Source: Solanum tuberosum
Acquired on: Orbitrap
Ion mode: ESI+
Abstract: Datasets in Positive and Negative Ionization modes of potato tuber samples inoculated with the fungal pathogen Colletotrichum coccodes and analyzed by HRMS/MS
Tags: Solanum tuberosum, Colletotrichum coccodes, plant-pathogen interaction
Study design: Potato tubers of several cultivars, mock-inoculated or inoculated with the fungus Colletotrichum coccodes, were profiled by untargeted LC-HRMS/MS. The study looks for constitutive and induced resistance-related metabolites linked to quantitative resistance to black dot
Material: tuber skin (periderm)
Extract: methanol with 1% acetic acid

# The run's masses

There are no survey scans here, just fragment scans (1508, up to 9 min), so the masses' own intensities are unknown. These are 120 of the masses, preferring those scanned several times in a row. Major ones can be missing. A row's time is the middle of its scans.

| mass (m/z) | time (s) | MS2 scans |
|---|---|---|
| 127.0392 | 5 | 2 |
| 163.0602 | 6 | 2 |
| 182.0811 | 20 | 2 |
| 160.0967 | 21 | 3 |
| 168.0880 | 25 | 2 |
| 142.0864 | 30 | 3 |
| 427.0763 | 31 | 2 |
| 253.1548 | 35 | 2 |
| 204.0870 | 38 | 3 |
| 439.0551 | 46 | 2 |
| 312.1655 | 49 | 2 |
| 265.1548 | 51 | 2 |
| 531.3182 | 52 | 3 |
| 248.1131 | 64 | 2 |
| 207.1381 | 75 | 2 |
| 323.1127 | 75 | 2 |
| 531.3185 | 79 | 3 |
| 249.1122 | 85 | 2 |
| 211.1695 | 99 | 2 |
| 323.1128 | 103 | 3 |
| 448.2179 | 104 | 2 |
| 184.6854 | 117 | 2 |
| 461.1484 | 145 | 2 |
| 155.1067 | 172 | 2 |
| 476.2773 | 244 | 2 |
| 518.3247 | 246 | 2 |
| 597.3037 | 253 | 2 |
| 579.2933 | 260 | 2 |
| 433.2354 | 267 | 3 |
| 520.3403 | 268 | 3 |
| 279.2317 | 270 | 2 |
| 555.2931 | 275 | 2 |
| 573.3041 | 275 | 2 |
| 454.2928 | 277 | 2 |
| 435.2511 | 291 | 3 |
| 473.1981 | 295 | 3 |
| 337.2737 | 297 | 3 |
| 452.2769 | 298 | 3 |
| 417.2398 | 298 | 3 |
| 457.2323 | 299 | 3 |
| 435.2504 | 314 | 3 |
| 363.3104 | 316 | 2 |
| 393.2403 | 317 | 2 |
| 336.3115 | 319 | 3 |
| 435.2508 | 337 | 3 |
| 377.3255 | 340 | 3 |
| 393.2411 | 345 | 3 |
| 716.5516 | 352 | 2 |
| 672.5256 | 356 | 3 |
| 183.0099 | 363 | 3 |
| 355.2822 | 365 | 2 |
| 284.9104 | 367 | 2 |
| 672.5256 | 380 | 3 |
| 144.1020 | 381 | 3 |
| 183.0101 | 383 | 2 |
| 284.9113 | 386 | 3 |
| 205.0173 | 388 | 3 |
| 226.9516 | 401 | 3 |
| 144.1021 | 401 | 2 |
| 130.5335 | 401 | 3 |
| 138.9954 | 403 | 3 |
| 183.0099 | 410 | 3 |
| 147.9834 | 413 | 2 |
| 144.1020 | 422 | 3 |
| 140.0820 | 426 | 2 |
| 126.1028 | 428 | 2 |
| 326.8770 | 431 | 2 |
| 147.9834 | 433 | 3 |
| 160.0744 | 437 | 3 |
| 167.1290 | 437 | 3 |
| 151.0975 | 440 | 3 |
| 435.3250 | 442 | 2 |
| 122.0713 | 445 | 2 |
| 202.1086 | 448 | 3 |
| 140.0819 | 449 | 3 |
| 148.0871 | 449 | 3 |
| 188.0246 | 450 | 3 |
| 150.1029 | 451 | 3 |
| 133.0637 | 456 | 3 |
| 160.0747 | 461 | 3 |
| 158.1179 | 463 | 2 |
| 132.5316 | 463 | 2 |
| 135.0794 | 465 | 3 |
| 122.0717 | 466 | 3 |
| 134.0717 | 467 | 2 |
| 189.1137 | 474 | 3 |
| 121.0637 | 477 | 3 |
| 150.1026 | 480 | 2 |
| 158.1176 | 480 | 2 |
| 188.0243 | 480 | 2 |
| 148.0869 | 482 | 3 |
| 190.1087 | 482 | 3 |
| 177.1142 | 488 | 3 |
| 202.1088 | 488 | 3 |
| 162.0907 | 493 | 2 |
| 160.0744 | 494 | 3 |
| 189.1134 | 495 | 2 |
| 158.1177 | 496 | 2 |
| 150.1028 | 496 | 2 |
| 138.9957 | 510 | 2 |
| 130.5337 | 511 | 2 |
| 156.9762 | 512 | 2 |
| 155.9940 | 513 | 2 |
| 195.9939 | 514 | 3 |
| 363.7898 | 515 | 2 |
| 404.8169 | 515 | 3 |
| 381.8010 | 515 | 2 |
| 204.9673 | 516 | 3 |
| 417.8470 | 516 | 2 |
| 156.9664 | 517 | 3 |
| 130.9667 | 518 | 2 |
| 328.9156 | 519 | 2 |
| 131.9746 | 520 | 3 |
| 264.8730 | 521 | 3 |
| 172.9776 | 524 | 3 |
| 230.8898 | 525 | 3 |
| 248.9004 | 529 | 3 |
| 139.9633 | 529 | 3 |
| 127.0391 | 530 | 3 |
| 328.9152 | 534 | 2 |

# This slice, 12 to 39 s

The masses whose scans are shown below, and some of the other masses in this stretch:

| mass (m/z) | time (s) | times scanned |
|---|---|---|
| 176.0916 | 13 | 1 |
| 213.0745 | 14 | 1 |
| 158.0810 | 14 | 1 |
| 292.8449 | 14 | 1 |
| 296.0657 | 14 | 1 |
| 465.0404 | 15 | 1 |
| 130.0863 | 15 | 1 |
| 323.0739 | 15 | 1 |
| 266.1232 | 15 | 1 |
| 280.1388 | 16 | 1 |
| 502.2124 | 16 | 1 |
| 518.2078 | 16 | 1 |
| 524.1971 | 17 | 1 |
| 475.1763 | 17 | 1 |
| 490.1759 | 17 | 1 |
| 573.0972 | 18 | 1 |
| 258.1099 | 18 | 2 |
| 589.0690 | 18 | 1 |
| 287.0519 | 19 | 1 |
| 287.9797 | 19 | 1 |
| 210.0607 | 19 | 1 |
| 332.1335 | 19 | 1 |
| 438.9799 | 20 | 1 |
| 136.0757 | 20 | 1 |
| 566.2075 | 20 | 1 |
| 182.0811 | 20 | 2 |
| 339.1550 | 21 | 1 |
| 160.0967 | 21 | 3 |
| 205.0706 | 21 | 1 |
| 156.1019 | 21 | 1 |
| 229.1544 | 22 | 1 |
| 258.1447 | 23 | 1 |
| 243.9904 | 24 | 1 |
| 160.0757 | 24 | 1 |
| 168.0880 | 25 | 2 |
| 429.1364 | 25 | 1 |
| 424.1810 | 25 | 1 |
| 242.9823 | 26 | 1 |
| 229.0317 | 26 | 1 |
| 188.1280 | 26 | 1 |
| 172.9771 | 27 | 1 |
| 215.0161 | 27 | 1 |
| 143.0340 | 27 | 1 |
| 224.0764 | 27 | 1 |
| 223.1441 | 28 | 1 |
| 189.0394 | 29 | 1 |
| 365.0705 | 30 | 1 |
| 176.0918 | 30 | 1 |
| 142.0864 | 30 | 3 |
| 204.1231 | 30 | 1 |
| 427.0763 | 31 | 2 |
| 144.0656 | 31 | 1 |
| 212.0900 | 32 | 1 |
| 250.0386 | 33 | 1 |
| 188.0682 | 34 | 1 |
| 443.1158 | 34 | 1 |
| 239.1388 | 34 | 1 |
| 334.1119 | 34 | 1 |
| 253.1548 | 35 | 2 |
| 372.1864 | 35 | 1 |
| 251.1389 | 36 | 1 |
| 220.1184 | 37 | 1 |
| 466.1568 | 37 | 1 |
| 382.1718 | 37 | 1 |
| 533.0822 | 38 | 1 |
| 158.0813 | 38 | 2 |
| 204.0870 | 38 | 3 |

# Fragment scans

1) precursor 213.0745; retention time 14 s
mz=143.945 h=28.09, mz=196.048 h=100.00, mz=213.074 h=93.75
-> [M+K]+ of C6H14N4O2; best candidate, uncertain: Arginine, NC(N)=NCCCC(N)C(=O)O. Estimated probability 0.59. Likely class: Carboxylic acids and derivatives. This ion alone may not settle the call.
Peak assignments:
- m/z 196.048 C6H11KN3O2+ loss of NH3
- m/z 213.074 precursor

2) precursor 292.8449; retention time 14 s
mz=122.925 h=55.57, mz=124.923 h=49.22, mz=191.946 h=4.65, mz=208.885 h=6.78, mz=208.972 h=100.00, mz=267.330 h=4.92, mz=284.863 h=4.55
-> Reads as inorganic or metal-containing ion. Estimated probability 0.80.

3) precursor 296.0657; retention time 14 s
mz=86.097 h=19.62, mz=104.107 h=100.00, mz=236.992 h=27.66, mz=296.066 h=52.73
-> Likely Glycero-3-phosphocholine, C[N+](C)(C)CCOP(=O)([O-])OCC(O)CO (C8H20NO6P, [M+K]+). Estimated probability 0.87. Likely class: Glycerophospholipids.
Peak assignments:
- m/z 86.097 C5H12N+
- m/z 104.107 C5H14NO+ choline
- m/z 236.992 C5H11KO6P+ from *CCOP(=O)([O-])OCC(O)CO
- m/z 296.066 precursor
Structure candidates for C8H20NO6P [M+K]+, most likely first:
- Glycero-3-phosphocholine, C[N+](C)(C)CCOP(=O)([O-])OCC(O)CO: 87%
- not listed: 13%

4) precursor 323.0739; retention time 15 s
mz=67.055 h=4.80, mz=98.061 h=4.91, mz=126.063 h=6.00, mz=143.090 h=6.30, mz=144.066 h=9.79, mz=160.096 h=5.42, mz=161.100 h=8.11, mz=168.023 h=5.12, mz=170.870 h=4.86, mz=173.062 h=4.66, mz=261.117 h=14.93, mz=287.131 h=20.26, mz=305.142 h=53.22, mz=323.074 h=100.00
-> By mass alone: 144.066 C6H10NO3+, 98.061 C5H8NO+, 67.055 C5H7+. Formula: undetermined. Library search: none.

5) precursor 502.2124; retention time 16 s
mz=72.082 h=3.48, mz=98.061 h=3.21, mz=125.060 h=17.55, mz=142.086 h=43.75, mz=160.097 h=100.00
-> Formula candidates: C19H36NO14+ 0.82; C32H28N3O3+ 0.14. Under C19H36NO14+: assigned ions: 160.097 C7H14NO3+, 125.060 C7H9O2+. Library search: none.

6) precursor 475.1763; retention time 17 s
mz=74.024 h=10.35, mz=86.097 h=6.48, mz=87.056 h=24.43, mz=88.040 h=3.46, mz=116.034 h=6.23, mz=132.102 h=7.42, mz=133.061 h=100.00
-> By mass alone: 116.034 C4H6NO3+, 87.056 C3H7N2O+, 86.097 C5H12N+, 74.024 C2H4NO2+. Formula candidates: C16H31N2O14+ 0.20. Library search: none.

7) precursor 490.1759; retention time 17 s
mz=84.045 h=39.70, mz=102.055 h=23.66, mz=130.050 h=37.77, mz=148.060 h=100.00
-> Probably not a sample metabolite as such: magnesium adduct ion, MgC17H30N4O11+. Estimated probability 0.56.

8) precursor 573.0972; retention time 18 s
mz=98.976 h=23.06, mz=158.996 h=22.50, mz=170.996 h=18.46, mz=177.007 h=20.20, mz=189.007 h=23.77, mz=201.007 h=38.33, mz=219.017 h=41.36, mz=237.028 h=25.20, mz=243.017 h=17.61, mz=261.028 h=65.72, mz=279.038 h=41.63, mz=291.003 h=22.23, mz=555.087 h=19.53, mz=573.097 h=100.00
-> Losses from the precursor: H2O to 555.087. Formula candidates: C18H26N2O17P+ 0.09. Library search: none.

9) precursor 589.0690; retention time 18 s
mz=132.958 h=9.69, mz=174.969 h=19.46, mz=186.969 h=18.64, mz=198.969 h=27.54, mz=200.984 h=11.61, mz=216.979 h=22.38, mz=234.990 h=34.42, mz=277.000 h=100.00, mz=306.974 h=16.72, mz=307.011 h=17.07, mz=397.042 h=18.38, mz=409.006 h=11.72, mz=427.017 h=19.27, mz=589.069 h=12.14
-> Losses from the precursor: C6H10O5 to 427.017, C6H12O6 to 409.006. Formula candidates: C17H28NaO17P2+ 0.11. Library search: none.

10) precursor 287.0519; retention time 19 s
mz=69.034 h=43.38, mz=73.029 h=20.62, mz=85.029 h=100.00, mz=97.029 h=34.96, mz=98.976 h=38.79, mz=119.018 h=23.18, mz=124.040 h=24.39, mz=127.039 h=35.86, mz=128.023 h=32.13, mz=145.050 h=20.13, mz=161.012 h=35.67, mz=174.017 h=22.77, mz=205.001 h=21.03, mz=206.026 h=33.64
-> By mass alone: 127.039 C6H7O3+, 124.040 C6H6NO2+, 97.029 C5H5O2+, 85.029 C4H5O2+, 73.029 C3H5O2+, 69.034 C4H5O+. Formula: undetermined. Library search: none.

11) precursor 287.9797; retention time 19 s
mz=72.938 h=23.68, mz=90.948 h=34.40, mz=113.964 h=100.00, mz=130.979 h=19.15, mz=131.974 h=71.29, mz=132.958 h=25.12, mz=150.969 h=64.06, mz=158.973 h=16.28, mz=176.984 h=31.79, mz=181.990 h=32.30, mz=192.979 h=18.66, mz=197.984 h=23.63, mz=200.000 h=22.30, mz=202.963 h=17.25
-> Reads as inorganic or metal-containing ion. Estimated probability 0.80.

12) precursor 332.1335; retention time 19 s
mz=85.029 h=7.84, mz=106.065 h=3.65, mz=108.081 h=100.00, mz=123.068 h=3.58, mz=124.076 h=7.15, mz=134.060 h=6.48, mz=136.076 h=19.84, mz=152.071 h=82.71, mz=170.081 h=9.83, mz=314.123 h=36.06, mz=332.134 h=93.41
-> [M+H]+ of C14H21NO8; a weak lead is Pyridoxine + O-Hex, Cc1ncc(COC2OC(CO)C(O)C(O)C2O)c(CO)c1O or something close to it. Estimated probability 0.68. Likely class: Pyridines and derivatives.
Peak assignments:
- m/z 85.029 C4H5O2+
- m/z 108.081 C7H10N+
- m/z 124.076 C7H10NO+
- m/z 134.060 C8H8NO+
- m/z 136.076 C8H10NO+
- m/z 152.071 C8H10NO2+
- m/z 170.081 C8H12NO3+
- m/z 314.123 C14H20NO7+ loss of H2O
- m/z 332.134 precursor
Structure candidates for C14H21NO8 [M+H]+, most likely first:
- Pyridoxine + O-Hex, Cc1ncc(COC2OC(CO)C(O)C(O)C2O)c(CO)c1O: 24%
- Cc1ncc(COCC2OC(O)C(O)C(O)C2O)c(CO)c1O: 6%
- Cc1ncc(COC2(CO)OC(CO)C(O)C2O)c(CO)c1O: 4%
- not listed: 66%

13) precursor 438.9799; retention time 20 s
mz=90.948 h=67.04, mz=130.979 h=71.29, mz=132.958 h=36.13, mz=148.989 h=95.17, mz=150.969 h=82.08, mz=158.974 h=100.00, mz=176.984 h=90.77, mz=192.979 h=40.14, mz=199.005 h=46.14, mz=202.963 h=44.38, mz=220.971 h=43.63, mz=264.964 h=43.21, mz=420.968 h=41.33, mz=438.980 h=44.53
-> Reads as inorganic or metal-containing ion. Estimated probability 0.80.

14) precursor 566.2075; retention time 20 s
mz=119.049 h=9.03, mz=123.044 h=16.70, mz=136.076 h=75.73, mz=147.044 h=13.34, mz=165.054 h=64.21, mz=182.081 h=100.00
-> Formula candidates: C23H36NO15+ 0.88. If right, neutral C23H32O15, [M+NH4]+. Under C23H36NO15+: assigned product ions: 182.081 C9H12NO3+, 165.054 C9H9O3+, 147.044 C9H7O2+, 123.044 C7H7O2+, 119.049 C8H7O+. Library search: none.

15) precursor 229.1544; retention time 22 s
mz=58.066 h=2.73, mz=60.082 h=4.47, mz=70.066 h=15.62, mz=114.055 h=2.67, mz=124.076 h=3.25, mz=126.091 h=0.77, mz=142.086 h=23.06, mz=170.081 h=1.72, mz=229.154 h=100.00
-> Likely Tmap, CC(C(=O)N1CCCC1C(=O)[O-])[N+](C)(C)C (C11H21N2O3, [M]+). Estimated probability 0.71. Likely class: Carboxylic acids and derivatives.
Peak assignments:
- m/z 58.066 C3H8N+
- m/z 60.082 C3H10N+ protonated trimethylamine
- m/z 70.066 C4H8N+ pyrrolinium (proline/pyrrolidine immonium)
- m/z 114.055 C5H8NO2+
- m/z 124.076 C7H10NO+
- m/z 142.086 C7H12NO2+ loss of C4H9NO
- m/z 170.081 C8H12NO3+ loss of C3H9N
- m/z 229.154 precursor
Structure candidates for C11H20N2O3 [M]+, most likely first:
- Tmap, CC(C(=O)N1CCCC1C(=O)[O-])[N+](C)(C)C: 71%
- not listed: 29%

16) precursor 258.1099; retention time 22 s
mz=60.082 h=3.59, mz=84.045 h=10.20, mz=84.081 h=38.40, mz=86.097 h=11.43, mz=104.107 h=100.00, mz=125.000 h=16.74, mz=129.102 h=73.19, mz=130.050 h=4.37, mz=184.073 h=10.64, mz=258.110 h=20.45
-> Elutes with scan 3, and together they fit one molecule, C8H20NO6P, as [M+K]+ there and [M+H]+ here. From this scan alone: By mass alone: 104.107 C5H14NO+, 86.097 C5H12N+, 84.081 C5H10N+, 84.045 C4H6NO+. Possible markers: 104.107 (choline), 84.081 (lysine or pipecolate immonium). Formula: undetermined. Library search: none.

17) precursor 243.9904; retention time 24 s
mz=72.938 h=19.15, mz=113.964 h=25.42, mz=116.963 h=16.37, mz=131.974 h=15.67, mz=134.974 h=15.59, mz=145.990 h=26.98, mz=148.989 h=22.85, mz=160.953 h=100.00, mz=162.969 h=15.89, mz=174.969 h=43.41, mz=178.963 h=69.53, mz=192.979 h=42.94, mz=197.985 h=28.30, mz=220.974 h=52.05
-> Reads as inorganic or metal-containing ion. Estimated probability 0.80.

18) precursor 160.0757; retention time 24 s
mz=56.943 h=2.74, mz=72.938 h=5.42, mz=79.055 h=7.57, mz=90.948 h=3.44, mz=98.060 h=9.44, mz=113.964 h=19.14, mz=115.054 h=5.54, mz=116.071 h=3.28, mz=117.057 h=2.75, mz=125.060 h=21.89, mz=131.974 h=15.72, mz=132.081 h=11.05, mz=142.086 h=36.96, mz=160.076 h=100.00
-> The ion is C10H10NO+. This scan alone may not settle the call.

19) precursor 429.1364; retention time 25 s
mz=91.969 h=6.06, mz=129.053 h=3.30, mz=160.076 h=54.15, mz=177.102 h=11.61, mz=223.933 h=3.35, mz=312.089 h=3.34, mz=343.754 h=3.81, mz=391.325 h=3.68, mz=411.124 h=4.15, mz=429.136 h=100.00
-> The ion is C17H26NaO11+. This ion alone may not settle the call.

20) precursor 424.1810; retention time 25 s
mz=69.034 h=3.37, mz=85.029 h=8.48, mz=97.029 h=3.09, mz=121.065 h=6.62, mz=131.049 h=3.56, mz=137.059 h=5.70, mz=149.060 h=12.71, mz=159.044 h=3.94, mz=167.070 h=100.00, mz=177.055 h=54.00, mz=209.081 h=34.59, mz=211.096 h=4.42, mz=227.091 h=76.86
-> Ion C17H30NO11+, likely [M+NH4]+ of C17H26O11; structure open. Estimated probability 1.00.
Peak assignments:
- m/z 85.029 C4H5O2+
- m/z 121.065 C8H9O+
- m/z 137.059 C8H9O2+
- m/z 149.060 C9H9O2+
- m/z 167.070 C9H11O3+
- m/z 177.055 C10H9O3+
- m/z 209.081 C11H13O4+
- m/z 211.096 C11H15O4+
- m/z 227.091 C11H15O5+
Structure candidates for C17H26O11 [M+NH4]+, most likely first:
- COc1cc(C(O)C(O)CO)cc(OC)c1OC1OC(CO)C(O)C(O)C1O: 15%
- COc1cc(C(O)C(CO)OC2OC(CO)C(O)C(O)C2O)cc(OC)c1O: 13%
- COc1cc(C(OC2OC(CO)C(O)C(O)C2O)C(O)CO)cc(OC)c1O: 12%
- COc1cc(C(O)C(O)COC2OC(CO)C(O)C(O)C2O)cc(OC)c1O: 3%
- not listed: 57%

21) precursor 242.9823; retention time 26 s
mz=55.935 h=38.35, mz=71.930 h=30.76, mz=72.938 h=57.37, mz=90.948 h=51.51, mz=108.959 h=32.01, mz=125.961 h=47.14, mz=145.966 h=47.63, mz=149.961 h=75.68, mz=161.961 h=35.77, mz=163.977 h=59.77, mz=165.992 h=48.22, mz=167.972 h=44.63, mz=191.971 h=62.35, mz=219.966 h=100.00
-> Reads as inorganic or metal-containing ion. Estimated probability 0.80.

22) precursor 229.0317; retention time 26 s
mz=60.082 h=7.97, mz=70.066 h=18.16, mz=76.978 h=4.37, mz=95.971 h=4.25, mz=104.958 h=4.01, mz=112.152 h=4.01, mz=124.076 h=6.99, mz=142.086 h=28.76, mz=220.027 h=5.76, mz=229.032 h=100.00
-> Formula: undetermined. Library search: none.

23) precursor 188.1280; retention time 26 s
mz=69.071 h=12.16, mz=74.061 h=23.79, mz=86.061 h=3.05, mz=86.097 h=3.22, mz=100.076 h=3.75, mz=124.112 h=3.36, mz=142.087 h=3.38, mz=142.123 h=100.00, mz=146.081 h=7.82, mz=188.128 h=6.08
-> [M+H]+ of C9H17NO3; best candidate, uncertain: CC(O)C(NC1CCCC1)C(=O)O. Estimated probability 0.64. Likely class: Carboxylic acids and derivatives.
Peak assignments:
- m/z 69.071 C5H9+
- m/z 74.061 C3H8NO+
- m/z 142.123 C8H16NO+ loss of CH2O2
- m/z 146.081 C6H12NO3+ loss of C3H6
- m/z 188.128 precursor
Structure candidates for C9H17NO3 [M+H]+, most likely first:
- CC(O)C(NC1CCCC1)C(=O)O: 64%
- 3-methyl-2-(2-oxopropylamino)pentanoic acid, CCC(C)C(NCC(C)=O)C(=O)O: 8%
- 4-methyl-2-(2-oxopropylamino)pentanoic acid, CC(=O)CNC(CC(C)C)C(=O)O: 3%
- not listed: 25%

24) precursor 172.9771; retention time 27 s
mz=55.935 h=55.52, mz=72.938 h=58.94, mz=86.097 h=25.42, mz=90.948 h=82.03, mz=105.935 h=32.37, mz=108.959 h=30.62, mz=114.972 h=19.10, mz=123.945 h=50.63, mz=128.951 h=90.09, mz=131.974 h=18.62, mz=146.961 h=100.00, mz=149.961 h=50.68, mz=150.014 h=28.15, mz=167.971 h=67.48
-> Reads as inorganic or metal-containing ion. Estimated probability 0.80.

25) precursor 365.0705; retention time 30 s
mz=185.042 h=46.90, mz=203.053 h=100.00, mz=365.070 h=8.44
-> Formula candidates: C18H13N4O3S+ 0.34. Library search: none.

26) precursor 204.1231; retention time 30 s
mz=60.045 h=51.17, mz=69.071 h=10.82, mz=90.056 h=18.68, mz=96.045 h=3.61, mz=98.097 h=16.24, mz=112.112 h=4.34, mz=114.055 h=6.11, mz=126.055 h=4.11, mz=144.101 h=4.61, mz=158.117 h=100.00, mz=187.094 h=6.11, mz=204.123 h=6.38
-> The ion is C9H18NO4+. Estimated probability 1.00. Likely class: Carboxylic acids and derivatives.
Peak assignments:
- m/z 60.045 C2H6NO+
- m/z 69.071 C5H9+
- m/z 90.056 C3H8NO2+
- m/z 98.097 C6H12N+
- m/z 112.112 C7H14N+ loss of C2H4O4
- m/z 114.055 C5H8NO2+ loss of C4H10O2
- m/z 126.055 C6H8NO2+
- m/z 158.117 C8H16NO2+ loss of CH2O2
- m/z 204.123 precursor

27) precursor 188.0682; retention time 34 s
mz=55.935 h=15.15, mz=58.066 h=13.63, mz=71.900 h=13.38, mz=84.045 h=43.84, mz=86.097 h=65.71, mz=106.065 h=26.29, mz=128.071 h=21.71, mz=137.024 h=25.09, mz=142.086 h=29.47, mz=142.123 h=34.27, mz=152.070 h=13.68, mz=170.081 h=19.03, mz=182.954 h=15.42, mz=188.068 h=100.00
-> By mass alone: 106.065 C7H8N+, 84.045 C4H6NO+, 58.066 C3H8N+. Possible markers: 84.045 (glutamate or glutamine fragment). Formula: undetermined. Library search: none.

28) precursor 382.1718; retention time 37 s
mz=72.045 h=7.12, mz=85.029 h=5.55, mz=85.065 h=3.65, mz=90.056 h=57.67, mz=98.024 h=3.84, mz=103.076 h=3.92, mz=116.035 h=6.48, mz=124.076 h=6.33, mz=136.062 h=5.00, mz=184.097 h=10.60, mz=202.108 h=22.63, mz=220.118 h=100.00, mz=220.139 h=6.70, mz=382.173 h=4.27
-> [M+H]+ of C15H27NO10; a weak lead is CC(C)(COC1OC(CO)C(O)C(O)C1O)C(O)C(=O)NCCC(=O)O or something close to it. Estimated probability 0.67. Likely class: Fatty Acyls.
Peak assignments:
- m/z 72.045 C3H6NO+
- m/z 85.029 C4H5O2+
- m/z 90.056 C3H8NO2+
- m/z 116.035 C4H6NO3+
- m/z 124.076 C7H10NO+
- m/z 184.097 C9H14NO3+
- m/z 202.108 C9H16NO4+
- m/z 220.118 C9H18NO5+
- m/z 382.173 precursor
Structure candidates for C15H27NO10 [M+H]+, most likely first:
- CC(C)(COC1OC(CO)C(O)C(O)C1O)C(O)C(=O)NCCC(=O)O: 23%
- not listed: 77%

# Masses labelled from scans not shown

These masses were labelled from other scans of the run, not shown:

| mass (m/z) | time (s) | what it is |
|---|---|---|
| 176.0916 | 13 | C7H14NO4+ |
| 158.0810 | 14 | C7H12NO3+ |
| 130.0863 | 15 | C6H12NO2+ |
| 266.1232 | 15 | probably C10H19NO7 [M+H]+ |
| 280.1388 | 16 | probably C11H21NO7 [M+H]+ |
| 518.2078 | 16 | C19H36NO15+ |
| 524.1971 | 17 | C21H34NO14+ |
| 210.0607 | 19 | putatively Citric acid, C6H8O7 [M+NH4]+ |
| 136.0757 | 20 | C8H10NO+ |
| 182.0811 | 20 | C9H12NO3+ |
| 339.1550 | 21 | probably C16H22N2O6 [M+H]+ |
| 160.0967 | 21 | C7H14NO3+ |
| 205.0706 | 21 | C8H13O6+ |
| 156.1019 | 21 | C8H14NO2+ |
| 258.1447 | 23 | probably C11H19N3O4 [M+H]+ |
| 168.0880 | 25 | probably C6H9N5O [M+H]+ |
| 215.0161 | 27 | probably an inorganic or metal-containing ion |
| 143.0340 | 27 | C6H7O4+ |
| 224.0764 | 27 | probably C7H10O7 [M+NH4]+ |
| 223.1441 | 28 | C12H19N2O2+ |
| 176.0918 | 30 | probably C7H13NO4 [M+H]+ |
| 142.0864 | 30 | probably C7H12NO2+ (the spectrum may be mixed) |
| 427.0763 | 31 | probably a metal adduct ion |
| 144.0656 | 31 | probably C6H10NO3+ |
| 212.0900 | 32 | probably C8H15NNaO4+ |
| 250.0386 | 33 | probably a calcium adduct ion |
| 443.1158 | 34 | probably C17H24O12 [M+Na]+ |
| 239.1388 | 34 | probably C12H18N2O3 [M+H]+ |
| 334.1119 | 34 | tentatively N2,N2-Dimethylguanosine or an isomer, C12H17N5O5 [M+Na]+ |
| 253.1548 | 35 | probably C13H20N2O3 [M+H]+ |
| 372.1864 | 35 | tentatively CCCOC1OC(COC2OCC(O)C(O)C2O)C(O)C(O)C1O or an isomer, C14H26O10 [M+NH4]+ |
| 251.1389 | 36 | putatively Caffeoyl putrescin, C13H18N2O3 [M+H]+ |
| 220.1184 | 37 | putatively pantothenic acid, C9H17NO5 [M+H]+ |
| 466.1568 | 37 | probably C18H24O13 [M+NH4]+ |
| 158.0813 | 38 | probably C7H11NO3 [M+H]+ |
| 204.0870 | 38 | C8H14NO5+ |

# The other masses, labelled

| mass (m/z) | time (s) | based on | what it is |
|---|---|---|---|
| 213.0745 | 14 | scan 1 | tentatively Arginine, C6H14N4O2 [M+K]+ |
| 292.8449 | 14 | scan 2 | probably an inorganic or metal-containing ion |
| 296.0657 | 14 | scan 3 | likely Glycero-3-phosphocholine, C8H20NO6P [M+K]+ |
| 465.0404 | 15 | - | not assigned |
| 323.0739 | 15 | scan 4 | not assigned |
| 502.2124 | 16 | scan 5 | not assigned |
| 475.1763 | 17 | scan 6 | not assigned |
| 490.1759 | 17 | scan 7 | probably a magnesium adduct ion |
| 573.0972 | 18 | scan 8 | not assigned |
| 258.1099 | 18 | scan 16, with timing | probably [M+H]+ of the molecule that gives 296.0657 (likely Glycero-3-phosphocholine) |
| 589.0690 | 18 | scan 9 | not assigned |
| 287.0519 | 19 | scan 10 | not assigned |
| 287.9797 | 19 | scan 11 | probably an inorganic or metal-containing ion |
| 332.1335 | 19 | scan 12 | tentatively Pyridoxine + O-Hex or an isomer, C14H21NO8 [M+H]+ |
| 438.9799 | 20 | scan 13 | probably an inorganic or metal-containing ion |
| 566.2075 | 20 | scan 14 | not assigned |
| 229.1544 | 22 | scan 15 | likely Tmap, C11H21N2O3 [M]+ |
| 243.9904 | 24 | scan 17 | probably an inorganic or metal-containing ion |
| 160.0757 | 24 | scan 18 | probably C10H10NO+ |
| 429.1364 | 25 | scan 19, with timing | probably [M+Na]+ of the molecule that gives 424.1810 (C17H26O11) |
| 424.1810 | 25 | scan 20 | probably C17H26O11 [M+NH4]+ |
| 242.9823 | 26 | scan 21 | probably an inorganic or metal-containing ion |
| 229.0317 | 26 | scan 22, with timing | probably [M+Na]+ of the molecule that gives 224.0764 (C7H10O7) |
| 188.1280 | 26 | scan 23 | tentatively CC(O)C(NC1CCCC1)C(=O)O, C9H17NO3 [M+H]+ |
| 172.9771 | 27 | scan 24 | probably an inorganic or metal-containing ion |
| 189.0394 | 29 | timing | probably [M+H-H2O]+ of the molecule that gives 224.0764 (C7H10O7) |
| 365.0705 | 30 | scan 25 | not assigned |
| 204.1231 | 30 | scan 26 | C9H18NO4+ |
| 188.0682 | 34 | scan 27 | not assigned |
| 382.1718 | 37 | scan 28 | tentatively CC(C)(COC1OC(CO)C(O)C(O)C1O)C(O)C(=O)NCCC(=O)O or an isomer, C15H27NO10 [M+H]+ |
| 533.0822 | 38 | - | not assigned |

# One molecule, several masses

- At 14 s, 2 masses probably come from one molecule, likely Glycero-3-phosphocholine (C8H20NO6P): 296.0657 [M+K]+ and 258.1099 [M+H]+.
- At 25 s, 2 masses probably come from one molecule, C17H26O11: 424.1810 [M+NH4]+ and 429.1364 [M+Na]+.
- At 27 s, 3 masses probably come from one molecule, C7H10O7: 224.0764 [M+NH4]+, 229.0317 [M+Na]+ and 189.0394 [M+H-H2O]+.